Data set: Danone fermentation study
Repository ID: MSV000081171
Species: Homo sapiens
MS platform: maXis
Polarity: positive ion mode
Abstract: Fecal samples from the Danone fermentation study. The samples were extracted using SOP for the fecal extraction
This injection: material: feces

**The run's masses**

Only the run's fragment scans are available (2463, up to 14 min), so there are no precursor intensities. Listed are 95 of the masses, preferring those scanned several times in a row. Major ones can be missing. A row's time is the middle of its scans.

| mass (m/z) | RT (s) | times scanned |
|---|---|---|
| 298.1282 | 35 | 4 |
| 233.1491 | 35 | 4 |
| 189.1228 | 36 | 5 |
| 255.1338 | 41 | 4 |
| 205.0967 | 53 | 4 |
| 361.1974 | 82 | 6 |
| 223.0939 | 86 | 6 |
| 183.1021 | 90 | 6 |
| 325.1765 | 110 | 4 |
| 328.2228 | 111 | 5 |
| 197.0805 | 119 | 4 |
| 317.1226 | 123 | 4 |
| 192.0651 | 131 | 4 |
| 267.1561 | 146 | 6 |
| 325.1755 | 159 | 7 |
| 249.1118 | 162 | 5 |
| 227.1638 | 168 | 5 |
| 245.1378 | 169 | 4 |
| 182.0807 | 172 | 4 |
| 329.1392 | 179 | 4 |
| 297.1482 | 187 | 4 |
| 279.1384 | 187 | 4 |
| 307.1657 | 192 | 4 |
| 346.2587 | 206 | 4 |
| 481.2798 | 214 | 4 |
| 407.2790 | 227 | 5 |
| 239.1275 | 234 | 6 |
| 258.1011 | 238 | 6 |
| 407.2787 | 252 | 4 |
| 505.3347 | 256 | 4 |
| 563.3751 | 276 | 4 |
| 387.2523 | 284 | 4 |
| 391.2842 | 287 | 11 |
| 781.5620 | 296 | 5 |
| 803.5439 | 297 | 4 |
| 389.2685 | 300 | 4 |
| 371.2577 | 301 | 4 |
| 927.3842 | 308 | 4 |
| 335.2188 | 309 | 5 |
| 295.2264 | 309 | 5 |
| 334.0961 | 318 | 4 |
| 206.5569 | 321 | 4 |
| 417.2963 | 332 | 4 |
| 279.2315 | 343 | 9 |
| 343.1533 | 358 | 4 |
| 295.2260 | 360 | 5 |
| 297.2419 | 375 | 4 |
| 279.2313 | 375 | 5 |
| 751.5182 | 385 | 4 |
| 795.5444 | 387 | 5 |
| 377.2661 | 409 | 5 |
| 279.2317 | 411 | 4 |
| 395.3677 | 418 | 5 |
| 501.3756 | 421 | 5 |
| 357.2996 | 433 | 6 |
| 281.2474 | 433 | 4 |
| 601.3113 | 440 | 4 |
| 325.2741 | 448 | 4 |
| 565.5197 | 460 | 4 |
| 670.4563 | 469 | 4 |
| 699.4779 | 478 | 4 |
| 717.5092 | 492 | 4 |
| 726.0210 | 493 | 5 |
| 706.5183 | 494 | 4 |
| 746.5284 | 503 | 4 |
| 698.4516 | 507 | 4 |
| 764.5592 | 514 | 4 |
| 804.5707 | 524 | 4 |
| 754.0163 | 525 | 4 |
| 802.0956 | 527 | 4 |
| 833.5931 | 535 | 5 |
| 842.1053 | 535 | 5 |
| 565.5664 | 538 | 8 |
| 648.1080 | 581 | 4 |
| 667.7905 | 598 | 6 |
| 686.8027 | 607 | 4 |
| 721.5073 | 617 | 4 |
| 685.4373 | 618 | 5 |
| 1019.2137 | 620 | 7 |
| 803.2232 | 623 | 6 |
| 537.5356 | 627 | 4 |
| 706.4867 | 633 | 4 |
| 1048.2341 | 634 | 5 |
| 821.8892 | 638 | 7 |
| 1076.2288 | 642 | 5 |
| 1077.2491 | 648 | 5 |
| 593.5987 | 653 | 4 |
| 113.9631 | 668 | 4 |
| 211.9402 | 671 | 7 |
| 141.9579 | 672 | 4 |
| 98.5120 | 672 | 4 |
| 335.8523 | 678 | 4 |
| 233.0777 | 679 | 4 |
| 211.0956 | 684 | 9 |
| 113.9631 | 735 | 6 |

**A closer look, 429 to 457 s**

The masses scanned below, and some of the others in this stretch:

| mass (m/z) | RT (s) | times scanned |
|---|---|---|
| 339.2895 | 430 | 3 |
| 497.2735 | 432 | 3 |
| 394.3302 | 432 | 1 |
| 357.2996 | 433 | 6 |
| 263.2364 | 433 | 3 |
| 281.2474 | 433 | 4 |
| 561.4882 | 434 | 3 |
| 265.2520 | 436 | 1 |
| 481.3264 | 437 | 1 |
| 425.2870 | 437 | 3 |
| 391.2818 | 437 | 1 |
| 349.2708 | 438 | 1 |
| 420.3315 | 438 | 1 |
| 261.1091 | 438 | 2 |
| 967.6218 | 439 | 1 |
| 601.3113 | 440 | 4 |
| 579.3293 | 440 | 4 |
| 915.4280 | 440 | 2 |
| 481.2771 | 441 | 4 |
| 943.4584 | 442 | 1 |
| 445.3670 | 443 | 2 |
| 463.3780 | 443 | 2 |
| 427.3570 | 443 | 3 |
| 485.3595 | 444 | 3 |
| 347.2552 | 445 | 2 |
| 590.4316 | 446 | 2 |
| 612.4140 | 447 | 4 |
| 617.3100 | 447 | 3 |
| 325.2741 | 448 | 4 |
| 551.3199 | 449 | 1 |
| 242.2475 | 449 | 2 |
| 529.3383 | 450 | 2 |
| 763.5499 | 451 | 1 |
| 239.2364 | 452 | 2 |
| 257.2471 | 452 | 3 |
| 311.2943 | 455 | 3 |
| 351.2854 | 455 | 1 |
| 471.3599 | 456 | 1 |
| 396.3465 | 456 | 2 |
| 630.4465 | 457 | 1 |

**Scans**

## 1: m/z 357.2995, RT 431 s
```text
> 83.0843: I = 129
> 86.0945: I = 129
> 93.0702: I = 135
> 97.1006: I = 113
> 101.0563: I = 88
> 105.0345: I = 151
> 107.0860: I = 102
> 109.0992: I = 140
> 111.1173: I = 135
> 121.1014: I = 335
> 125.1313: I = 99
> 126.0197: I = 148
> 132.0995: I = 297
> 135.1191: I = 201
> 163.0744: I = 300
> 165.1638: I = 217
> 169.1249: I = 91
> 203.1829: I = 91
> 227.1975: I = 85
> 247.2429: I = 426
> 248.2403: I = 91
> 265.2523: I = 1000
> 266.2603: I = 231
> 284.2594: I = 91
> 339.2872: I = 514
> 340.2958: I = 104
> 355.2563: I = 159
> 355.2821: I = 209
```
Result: Neutral losses: H2O to 339.2872. By mass alone: 165.1638 C12H21+, 125.1313 C9H17+, 121.1014 C9H13+, 111.1173 C8H15+, 107.0860 C8H11+, 97.1006 C7H13+, 93.0702 C7H9+.

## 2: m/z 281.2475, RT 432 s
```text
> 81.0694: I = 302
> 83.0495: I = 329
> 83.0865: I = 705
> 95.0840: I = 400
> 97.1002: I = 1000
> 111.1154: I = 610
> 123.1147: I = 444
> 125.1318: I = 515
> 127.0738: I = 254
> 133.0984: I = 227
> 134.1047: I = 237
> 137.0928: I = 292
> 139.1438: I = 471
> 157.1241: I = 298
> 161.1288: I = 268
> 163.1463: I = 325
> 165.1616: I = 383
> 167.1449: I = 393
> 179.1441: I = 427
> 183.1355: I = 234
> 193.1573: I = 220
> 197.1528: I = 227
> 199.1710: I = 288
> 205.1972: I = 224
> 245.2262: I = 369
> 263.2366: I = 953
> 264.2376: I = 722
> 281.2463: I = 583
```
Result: Ion formula C18H33O2+; adduct and structure open. This scan alone may not settle the call.

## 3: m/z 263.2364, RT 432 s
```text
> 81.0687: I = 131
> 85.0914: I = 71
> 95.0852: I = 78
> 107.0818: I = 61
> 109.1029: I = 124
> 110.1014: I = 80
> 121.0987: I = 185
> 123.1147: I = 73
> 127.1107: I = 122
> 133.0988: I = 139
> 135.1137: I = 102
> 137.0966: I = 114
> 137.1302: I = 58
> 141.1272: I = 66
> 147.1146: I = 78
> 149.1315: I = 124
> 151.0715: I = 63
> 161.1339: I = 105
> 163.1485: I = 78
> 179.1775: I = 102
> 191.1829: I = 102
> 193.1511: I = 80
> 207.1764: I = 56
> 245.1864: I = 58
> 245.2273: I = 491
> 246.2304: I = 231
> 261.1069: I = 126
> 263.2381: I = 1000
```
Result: By mass alone: 149.1315 C11H17+, 141.1272 C9H17O+, 95.0852 C7H11+.

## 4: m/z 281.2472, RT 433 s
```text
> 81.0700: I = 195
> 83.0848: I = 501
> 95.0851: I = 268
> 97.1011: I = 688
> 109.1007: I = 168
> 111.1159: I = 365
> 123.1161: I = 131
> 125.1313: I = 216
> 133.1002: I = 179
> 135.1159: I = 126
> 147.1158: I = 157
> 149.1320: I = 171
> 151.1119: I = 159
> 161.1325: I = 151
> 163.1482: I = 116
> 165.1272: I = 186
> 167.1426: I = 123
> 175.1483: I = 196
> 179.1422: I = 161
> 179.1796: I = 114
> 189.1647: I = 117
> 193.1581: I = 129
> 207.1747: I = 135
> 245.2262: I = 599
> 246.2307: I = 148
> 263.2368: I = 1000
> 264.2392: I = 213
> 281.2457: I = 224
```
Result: Ion formula C18H33O2+; adduct and structure open. Class: Fatty Acyls.
Peak formulas, by exact mass:
- 81.0700 = C6H9+
- 83.0848 = C6H11+
- 95.0851 = C7H11+
- 97.1011 = C7H13+
- 109.1007 = C8H13+
- 111.1159 = C8H15+
- 123.1161 = C9H15+
- 125.1313 = C9H17+
- 133.1002 = C10H13+
- 135.1159 = C10H15+
- 147.1158 = C11H15+
- 149.1320 = C11H17+
- 151.1119 = C10H15O+
- 163.1482 = C12H19+
- 165.1272 = C11H17O+
- 167.1426 = C11H19O+
- 179.1422 = C12H19O+
- 179.1796 = C13H23+
- 193.1581 = C13H21O+ loss of C5H12O
- 207.1747 = C14H23O+ loss of C4H10O
- 245.2262 = C18H29+ loss of 2 H2O
- 263.2368 = C18H31O+ loss of H2O
- 281.2457 = C18H33O2+ (precursor)

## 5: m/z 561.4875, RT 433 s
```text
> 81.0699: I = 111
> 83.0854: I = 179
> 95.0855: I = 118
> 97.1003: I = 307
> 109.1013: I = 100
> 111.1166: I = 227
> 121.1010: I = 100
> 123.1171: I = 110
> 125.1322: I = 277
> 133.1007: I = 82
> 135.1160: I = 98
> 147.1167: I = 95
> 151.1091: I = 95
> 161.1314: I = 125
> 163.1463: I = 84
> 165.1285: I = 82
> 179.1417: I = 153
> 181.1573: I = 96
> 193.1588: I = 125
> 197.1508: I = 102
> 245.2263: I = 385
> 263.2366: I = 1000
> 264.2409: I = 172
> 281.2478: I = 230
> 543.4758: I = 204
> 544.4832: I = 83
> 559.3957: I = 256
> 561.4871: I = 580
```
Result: Ion formula C36H65O4+; adduct and structure open. Class: Fatty Acyls.
Peak formulas, by exact mass:
- 81.0699 = C6H9+
- 83.0854 = C6H11+
- 95.0855 = C7H11+
- 97.1003 = C7H13+
- 109.1013 = C8H13+
- 111.1166 = C8H15+
- 121.1010 = C9H13+
- 123.1171 = C9H15+
- 125.1322 = C9H17+
- 133.1007 = C10H13+
- 135.1160 = C10H15+
- 147.1167 = C11H15+
- 161.1314 = C12H17+
- 179.1417 = C12H19O+
- 181.1573 = C12H21O+
- 193.1588 = C13H21O+
- 245.2263 = C18H29+
- 263.2366 = C18H31O+
- 281.2478 = C18H33O2+
- 543.4758 = C36H63O3+ loss of H2O
- 561.4871 = C36H65O4+ (precursor)

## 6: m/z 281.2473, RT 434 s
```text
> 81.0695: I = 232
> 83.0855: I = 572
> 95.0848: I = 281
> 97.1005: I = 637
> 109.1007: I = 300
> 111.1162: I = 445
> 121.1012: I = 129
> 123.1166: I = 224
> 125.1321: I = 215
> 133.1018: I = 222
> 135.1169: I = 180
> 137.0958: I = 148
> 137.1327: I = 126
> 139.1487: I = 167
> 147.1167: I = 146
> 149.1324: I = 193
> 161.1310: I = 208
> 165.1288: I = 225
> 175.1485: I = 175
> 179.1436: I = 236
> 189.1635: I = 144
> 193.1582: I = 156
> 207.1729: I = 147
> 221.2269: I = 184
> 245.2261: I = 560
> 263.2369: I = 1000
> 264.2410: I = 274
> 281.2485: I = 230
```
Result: Likely formula C18H32O2 ([M+H]+, ion C18H33O2+). Class: Fatty Acyls.
Peak formulas, by exact mass:
- 81.0695 = C6H9+
- 83.0855 = C6H11+
- 95.0848 = C7H11+
- 97.1005 = C7H13+
- 109.1007 = C8H13+
- 111.1162 = C8H15+
- 121.1012 = C9H13+
- 123.1166 = C9H15+
- 125.1321 = C9H17+
- 135.1169 = C10H15+
- 137.0958 = C9H13O+
- 137.1327 = C10H17+
- 147.1167 = C11H15+
- 149.1324 = C11H17+
- 193.1582 = C13H21O+ loss of C5H12O
- 207.1729 = C14H23O+ loss of C4H10O
- 245.2261 = C18H29+ loss of 2 H2O
- 263.2369 = C18H31O+ loss of H2O
- 281.2485 = C18H33O2+ (precursor)

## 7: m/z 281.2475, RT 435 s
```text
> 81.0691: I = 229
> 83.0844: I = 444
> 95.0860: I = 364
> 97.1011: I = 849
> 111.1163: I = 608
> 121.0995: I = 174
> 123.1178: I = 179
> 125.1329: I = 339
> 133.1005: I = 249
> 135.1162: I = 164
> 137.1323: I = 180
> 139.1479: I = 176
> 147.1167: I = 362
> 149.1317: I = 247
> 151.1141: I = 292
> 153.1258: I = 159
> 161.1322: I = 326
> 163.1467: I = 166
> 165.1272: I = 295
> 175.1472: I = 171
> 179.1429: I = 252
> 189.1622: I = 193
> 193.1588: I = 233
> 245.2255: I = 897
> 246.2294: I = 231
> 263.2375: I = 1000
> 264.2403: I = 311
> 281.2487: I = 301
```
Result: Likely formula C18H32O2 ([M+H]+, ion C18H33O2+). Class: Fatty Acyls.
Peak formulas, by exact mass:
- 81.0691 = C6H9+
- 83.0844 = C6H11+
- 95.0860 = C7H11+
- 97.1011 = C7H13+
- 111.1163 = C8H15+
- 125.1329 = C9H17+
- 133.1005 = C10H13+
- 135.1162 = C10H15+
- 137.1323 = C10H17+
- 139.1479 = C10H19+
- 147.1167 = C11H15+
- 149.1317 = C11H17+
- 163.1467 = C12H19+
- 165.1272 = C11H17O+
- 179.1429 = C12H19O+
- 193.1588 = C13H21O+ loss of C5H12O
- 245.2255 = C18H29+ loss of 2 H2O
- 281.2487 = C18H33O2+ (precursor)

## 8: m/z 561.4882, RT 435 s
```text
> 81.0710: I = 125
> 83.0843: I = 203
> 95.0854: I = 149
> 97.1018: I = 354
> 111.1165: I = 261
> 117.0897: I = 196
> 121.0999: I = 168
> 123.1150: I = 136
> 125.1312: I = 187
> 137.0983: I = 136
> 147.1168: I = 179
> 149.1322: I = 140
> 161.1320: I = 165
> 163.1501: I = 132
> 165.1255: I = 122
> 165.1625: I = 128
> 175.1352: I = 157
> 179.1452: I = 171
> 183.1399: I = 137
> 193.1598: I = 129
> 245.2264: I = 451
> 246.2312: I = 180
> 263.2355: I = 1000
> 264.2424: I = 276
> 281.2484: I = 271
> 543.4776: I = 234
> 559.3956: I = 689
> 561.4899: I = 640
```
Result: Comes out with scan 6, and together they fit one molecule, C18H32O2, as [M+H]+ there and [2M+H]+ here. Going by this scan only: Neutral losses: H2O to 543.4776. By mass alone: 165.1625 C12H21+, 161.1320 C12H17+, 149.1322 C11H17+, 147.1168 C11H15+, 111.1165 C8H15+, 95.0854 C7H11+.

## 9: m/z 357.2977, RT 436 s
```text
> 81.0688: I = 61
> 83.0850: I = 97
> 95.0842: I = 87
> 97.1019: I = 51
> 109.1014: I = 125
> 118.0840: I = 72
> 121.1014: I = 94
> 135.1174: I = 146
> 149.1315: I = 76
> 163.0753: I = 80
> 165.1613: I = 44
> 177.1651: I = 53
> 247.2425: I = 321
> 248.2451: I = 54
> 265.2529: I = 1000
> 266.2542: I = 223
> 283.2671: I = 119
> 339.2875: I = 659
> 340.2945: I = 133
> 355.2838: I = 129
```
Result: C21H40O4, [M+H]+: MG 18:1 or an isomer (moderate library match). Compound class: monoacylglycerol.
Peak formulas, by exact mass:
- 81.0688 = C6H9+
- 83.0850 = C6H11+
- 97.1019 = C7H13+
- 109.1014 = C8H13+
- 121.1014 = C9H13+
- 149.1315 = C11H17+
- 247.2425 = C18H31+
- 265.2529 = C18H33O+ loss of C3H8O3
- 339.2875 = C21H39O3+ loss of H2O

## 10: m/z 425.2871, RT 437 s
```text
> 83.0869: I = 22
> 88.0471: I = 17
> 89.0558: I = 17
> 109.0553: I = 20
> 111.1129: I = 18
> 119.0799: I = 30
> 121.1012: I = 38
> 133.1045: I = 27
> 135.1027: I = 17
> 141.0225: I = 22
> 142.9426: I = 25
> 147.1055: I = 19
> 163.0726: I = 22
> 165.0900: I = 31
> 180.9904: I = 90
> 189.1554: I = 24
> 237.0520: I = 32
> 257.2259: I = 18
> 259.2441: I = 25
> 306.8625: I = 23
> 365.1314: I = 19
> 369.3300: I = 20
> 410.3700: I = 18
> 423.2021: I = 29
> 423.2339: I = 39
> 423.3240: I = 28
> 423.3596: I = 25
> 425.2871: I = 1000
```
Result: Best ion formula, uncertain: C22H42NaO6+. This scan alone may not settle the call.

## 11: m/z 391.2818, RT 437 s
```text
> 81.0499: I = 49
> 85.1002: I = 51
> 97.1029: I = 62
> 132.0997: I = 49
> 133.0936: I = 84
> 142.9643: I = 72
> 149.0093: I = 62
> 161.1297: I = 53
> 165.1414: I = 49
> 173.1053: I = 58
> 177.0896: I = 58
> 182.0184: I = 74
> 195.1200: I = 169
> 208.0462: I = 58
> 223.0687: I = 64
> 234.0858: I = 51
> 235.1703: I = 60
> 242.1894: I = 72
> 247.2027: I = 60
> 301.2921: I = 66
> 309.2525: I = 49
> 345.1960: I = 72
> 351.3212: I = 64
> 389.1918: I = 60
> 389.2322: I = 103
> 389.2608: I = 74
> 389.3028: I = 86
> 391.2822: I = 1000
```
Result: By mass alone: 85.1002 C6H13+.

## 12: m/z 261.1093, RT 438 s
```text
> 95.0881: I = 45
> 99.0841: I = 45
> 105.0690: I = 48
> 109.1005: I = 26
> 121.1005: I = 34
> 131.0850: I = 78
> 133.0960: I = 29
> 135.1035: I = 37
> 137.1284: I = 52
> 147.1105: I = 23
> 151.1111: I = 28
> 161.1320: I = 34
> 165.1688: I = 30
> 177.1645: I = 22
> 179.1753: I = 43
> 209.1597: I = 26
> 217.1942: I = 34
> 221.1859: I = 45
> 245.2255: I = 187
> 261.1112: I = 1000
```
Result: By mass alone: 161.1320 C12H17+, 133.0960 C5H13N2O2+, 131.0850 C10H11+, 121.1005 C9H13+, 109.1005 C8H13+, 105.0690 C8H9+.

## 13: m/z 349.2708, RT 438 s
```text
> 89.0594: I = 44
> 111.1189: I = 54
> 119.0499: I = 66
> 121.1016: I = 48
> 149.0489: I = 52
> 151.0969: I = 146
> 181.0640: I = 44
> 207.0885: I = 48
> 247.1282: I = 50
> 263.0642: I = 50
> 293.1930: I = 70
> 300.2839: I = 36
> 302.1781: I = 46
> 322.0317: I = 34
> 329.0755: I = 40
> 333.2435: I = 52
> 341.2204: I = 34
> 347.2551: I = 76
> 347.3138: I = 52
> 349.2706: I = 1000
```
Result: Best ion formula, uncertain: C20H38NaO3+. This ion alone may not settle the call.

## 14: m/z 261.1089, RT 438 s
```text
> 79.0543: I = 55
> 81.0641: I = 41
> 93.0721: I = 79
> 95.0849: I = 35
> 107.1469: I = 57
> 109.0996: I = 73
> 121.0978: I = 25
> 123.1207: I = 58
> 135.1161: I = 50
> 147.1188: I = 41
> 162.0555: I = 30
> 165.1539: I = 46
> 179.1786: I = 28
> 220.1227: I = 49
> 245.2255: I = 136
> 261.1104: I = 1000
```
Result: Best ion formula, uncertain: C13H18NaO4+. Possibly formed in the source.

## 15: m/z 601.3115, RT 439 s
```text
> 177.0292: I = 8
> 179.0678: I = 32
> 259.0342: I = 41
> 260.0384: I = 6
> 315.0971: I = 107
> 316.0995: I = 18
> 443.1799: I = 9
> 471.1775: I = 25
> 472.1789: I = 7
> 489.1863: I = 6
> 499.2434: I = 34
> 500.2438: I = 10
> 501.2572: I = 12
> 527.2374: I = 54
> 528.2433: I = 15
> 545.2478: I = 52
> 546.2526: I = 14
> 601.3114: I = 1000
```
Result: Likely formula C28H51O10P ([M+Na]+, ion C28H51NaO10P+).
Peak formulas, by exact mass:
- 179.0678 = C8H12NaO3+
- 259.0342 = C8H13NaO6P+
- 443.1799 = C19H33NaO8P+
- 489.1863 = C20H35NaO10P+
- 527.2374 = C24H41NaO9P+ loss of C4H10O
- 545.2478 = C24H43NaO10P+ loss of C4H8
- 601.3114 = C28H51NaO10P+ (precursor)

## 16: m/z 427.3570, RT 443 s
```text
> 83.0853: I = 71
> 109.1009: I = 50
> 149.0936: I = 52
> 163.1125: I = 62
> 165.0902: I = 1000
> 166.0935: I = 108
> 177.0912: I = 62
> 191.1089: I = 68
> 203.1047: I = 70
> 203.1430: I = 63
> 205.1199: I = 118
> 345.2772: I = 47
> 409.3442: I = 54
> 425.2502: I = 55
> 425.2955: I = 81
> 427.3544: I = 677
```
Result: Ion formula C29H47O2+; adduct and structure open. Class: Prenol lipids.
Ranked candidates for C29H46O2 [M+H]+:
- CC(C)=CCCC(C)=CCCC(C)CCCC1(C)CCc2c(C)c(O)c(C)c(C)c2O1: 0.43
- C=CC(C(C)CCC=C(C)CCCC(C)C)C1(C)CCc2c(C)c(O)c(C)c(C)c2O1: 0.05
- CC(C)=CCCC(C)=CCCC(C)=CCCC(C)CCc1c(C)c(O)c(C)c(C)c1O: 0.03
- other: 0.49
Peak formulas, by exact mass:
- 83.0853 = C6H11+
- 109.1009 = C8H13+
- 165.0902 = C10H13O2+
- 177.0912 = C11H13O2+
- 203.1430 = C14H19O+
- 345.2772 = C23H37O2+ loss of C6H10
- 409.3442 = C29H45O+ loss of H2O
- 427.3544 = C29H47O2+ (precursor)

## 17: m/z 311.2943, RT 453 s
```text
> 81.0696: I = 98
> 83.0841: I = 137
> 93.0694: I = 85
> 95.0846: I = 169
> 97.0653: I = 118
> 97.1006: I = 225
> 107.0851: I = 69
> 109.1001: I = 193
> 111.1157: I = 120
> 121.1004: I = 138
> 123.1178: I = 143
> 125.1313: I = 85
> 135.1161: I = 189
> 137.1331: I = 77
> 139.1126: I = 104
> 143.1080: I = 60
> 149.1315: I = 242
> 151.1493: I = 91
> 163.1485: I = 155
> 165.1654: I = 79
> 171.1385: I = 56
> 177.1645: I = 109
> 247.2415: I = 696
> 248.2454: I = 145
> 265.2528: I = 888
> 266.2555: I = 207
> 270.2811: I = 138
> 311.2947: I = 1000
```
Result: Likely formula C20H38O2 ([M+H]+, ion C20H39O2+). Class: Fatty Acyls.
Peak formulas, by exact mass:
- 81.0696 = C6H9+
- 93.0694 = C7H9+
- 95.0846 = C7H11+
- 97.0653 = C6H9O+
- 97.1006 = C7H13+
- 107.0851 = C8H11+
- 109.1001 = C8H13+
- 111.1157 = C8H15+
- 121.1004 = C9H13+
- 125.1313 = C9H17+
- 135.1161 = C10H15+
- 149.1315 = C11H17+
- 163.1485 = C12H19+
- 247.2415 = C18H31+
- 265.2528 = C18H33O+ loss of C2H6O
- 311.2947 = C20H39O2+ (precursor)

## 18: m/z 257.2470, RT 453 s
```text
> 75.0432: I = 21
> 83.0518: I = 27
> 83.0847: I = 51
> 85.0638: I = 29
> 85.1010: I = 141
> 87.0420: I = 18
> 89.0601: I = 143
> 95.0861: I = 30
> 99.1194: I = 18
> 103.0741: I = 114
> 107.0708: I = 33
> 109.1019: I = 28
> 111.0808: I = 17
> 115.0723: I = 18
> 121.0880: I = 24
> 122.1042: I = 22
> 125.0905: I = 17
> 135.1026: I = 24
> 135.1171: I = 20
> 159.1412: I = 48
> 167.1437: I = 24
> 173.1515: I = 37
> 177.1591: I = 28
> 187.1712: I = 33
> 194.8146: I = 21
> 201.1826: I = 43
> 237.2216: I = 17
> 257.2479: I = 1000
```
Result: Ion formula C16H33O2+; adduct and structure open. Class: Fatty Acyls.
Ranked candidates for C16H32O2 [M+H]+:
- Methyl pentadecanoate, CCCCCCCCCCCCCCC(=O)OC: 0.10
- Palmitic acid, CCCCCCCCCCCCCCCC(=O)O: 0.04
- Ethyl myristate, CCCCCCCCCCCCCC(=O)OCC: 0.04
- other: 0.82
Peak formulas, by exact mass:
- 75.0432 = C3H7O2+
- 83.0847 = C6H11+
- 85.0638 = C5H9O+
- 85.1010 = C6H13+
- 95.0861 = C7H11+
- 103.0741 = C5H11O2+
- 111.0808 = C7H11O+
- 135.1171 = C10H15+
- 257.2479 = C16H33O2+ (precursor)

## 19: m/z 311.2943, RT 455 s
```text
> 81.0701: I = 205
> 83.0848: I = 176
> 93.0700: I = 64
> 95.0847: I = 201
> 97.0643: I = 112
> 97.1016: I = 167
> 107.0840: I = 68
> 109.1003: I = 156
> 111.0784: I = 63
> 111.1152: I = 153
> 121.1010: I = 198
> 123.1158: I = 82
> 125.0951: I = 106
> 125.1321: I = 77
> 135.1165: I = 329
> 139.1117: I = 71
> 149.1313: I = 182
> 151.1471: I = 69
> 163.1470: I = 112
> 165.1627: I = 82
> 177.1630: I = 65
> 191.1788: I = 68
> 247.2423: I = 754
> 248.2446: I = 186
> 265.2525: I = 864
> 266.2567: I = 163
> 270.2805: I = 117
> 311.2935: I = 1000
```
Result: FA 18:1 ethyl ester, C20H38O2, [M+H]+ (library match). Compound class: fatty acid ester.
Peak formulas, by exact mass:
- 81.0701 = C6H9+
- 83.0848 = C6H11+
- 93.0700 = C7H9+
- 95.0847 = C7H11+
- 97.0643 = C6H9O+
- 97.1016 = C7H13+
- 109.1003 = C8H13+
- 121.1010 = C9H13+
- 123.1158 = C9H15+
- 125.0951 = C8H13O+
- 125.1321 = C9H17+
- 135.1165 = C10H15+
- 139.1117 = C9H15O+
- 149.1313 = C11H17+
- 151.1471 = C11H19+
- 163.1470 = C12H19+
- 165.1627 = C12H21+
- 247.2423 = C18H31+
- 265.2525 = C18H33O+ loss of C2H6O
- 311.2935 = C20H39O2+ (precursor)

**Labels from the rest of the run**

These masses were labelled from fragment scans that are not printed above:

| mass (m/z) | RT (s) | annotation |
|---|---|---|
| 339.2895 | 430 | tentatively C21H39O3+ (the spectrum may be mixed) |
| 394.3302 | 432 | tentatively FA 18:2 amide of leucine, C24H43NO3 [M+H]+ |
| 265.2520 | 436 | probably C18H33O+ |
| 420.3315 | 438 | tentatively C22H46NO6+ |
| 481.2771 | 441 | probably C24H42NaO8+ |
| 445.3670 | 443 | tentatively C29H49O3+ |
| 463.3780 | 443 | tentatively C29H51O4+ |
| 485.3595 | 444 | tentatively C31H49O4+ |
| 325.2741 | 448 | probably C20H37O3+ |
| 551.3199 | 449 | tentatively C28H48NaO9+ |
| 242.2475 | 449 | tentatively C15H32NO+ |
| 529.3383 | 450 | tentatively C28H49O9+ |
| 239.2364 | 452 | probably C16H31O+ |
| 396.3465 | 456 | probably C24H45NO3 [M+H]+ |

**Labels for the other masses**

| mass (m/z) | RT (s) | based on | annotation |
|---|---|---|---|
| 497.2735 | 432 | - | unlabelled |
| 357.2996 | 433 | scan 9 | tentatively MG 18:1 or an isomer, C21H40O4 [M+H]+ |
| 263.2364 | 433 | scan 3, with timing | probably [M+H-H2O]+ of the molecule that gives 281.2474 (C18H32O2) |
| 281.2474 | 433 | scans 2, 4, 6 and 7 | probably C18H32O2 [M+H]+ |
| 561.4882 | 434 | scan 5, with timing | probably [2M+H]+ of the molecule that gives 281.2474 (C18H32O2) |
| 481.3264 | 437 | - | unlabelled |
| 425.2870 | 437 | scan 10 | tentatively C22H42NaO6+ |
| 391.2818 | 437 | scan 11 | unlabelled |
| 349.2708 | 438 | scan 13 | tentatively C20H38NaO3+ |
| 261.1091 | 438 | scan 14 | tentatively C13H18NaO4+ |
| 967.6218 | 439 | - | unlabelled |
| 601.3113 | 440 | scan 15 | probably C28H51O10P [M+Na]+ |
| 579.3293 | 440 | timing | probably [M+H]+ of the molecule that gives 601.3113 (C28H51O10P) |
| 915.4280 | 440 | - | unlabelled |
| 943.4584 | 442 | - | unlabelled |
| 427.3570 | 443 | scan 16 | C29H47O2+ |
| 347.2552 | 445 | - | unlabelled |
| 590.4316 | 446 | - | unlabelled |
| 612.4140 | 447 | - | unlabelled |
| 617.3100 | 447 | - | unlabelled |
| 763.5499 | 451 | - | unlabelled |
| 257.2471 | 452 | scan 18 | C16H33O2+ |
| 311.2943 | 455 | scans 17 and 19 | putatively FA 18:1 ethyl ester, C20H38O2 [M+H]+ |
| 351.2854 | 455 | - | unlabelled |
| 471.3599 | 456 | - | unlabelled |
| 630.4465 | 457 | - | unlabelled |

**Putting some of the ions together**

- At 433 s, 3 masses probably come from one molecule, C18H32O2: 281.2474 [M+H]+, 263.2364 [M+H-H2O]+ and 561.4882 [2M+H]+.
- At 440 s, 2 masses probably come from one molecule, C28H51O10P: 601.3113 [M+Na]+ and 579.3293 [M+H]+.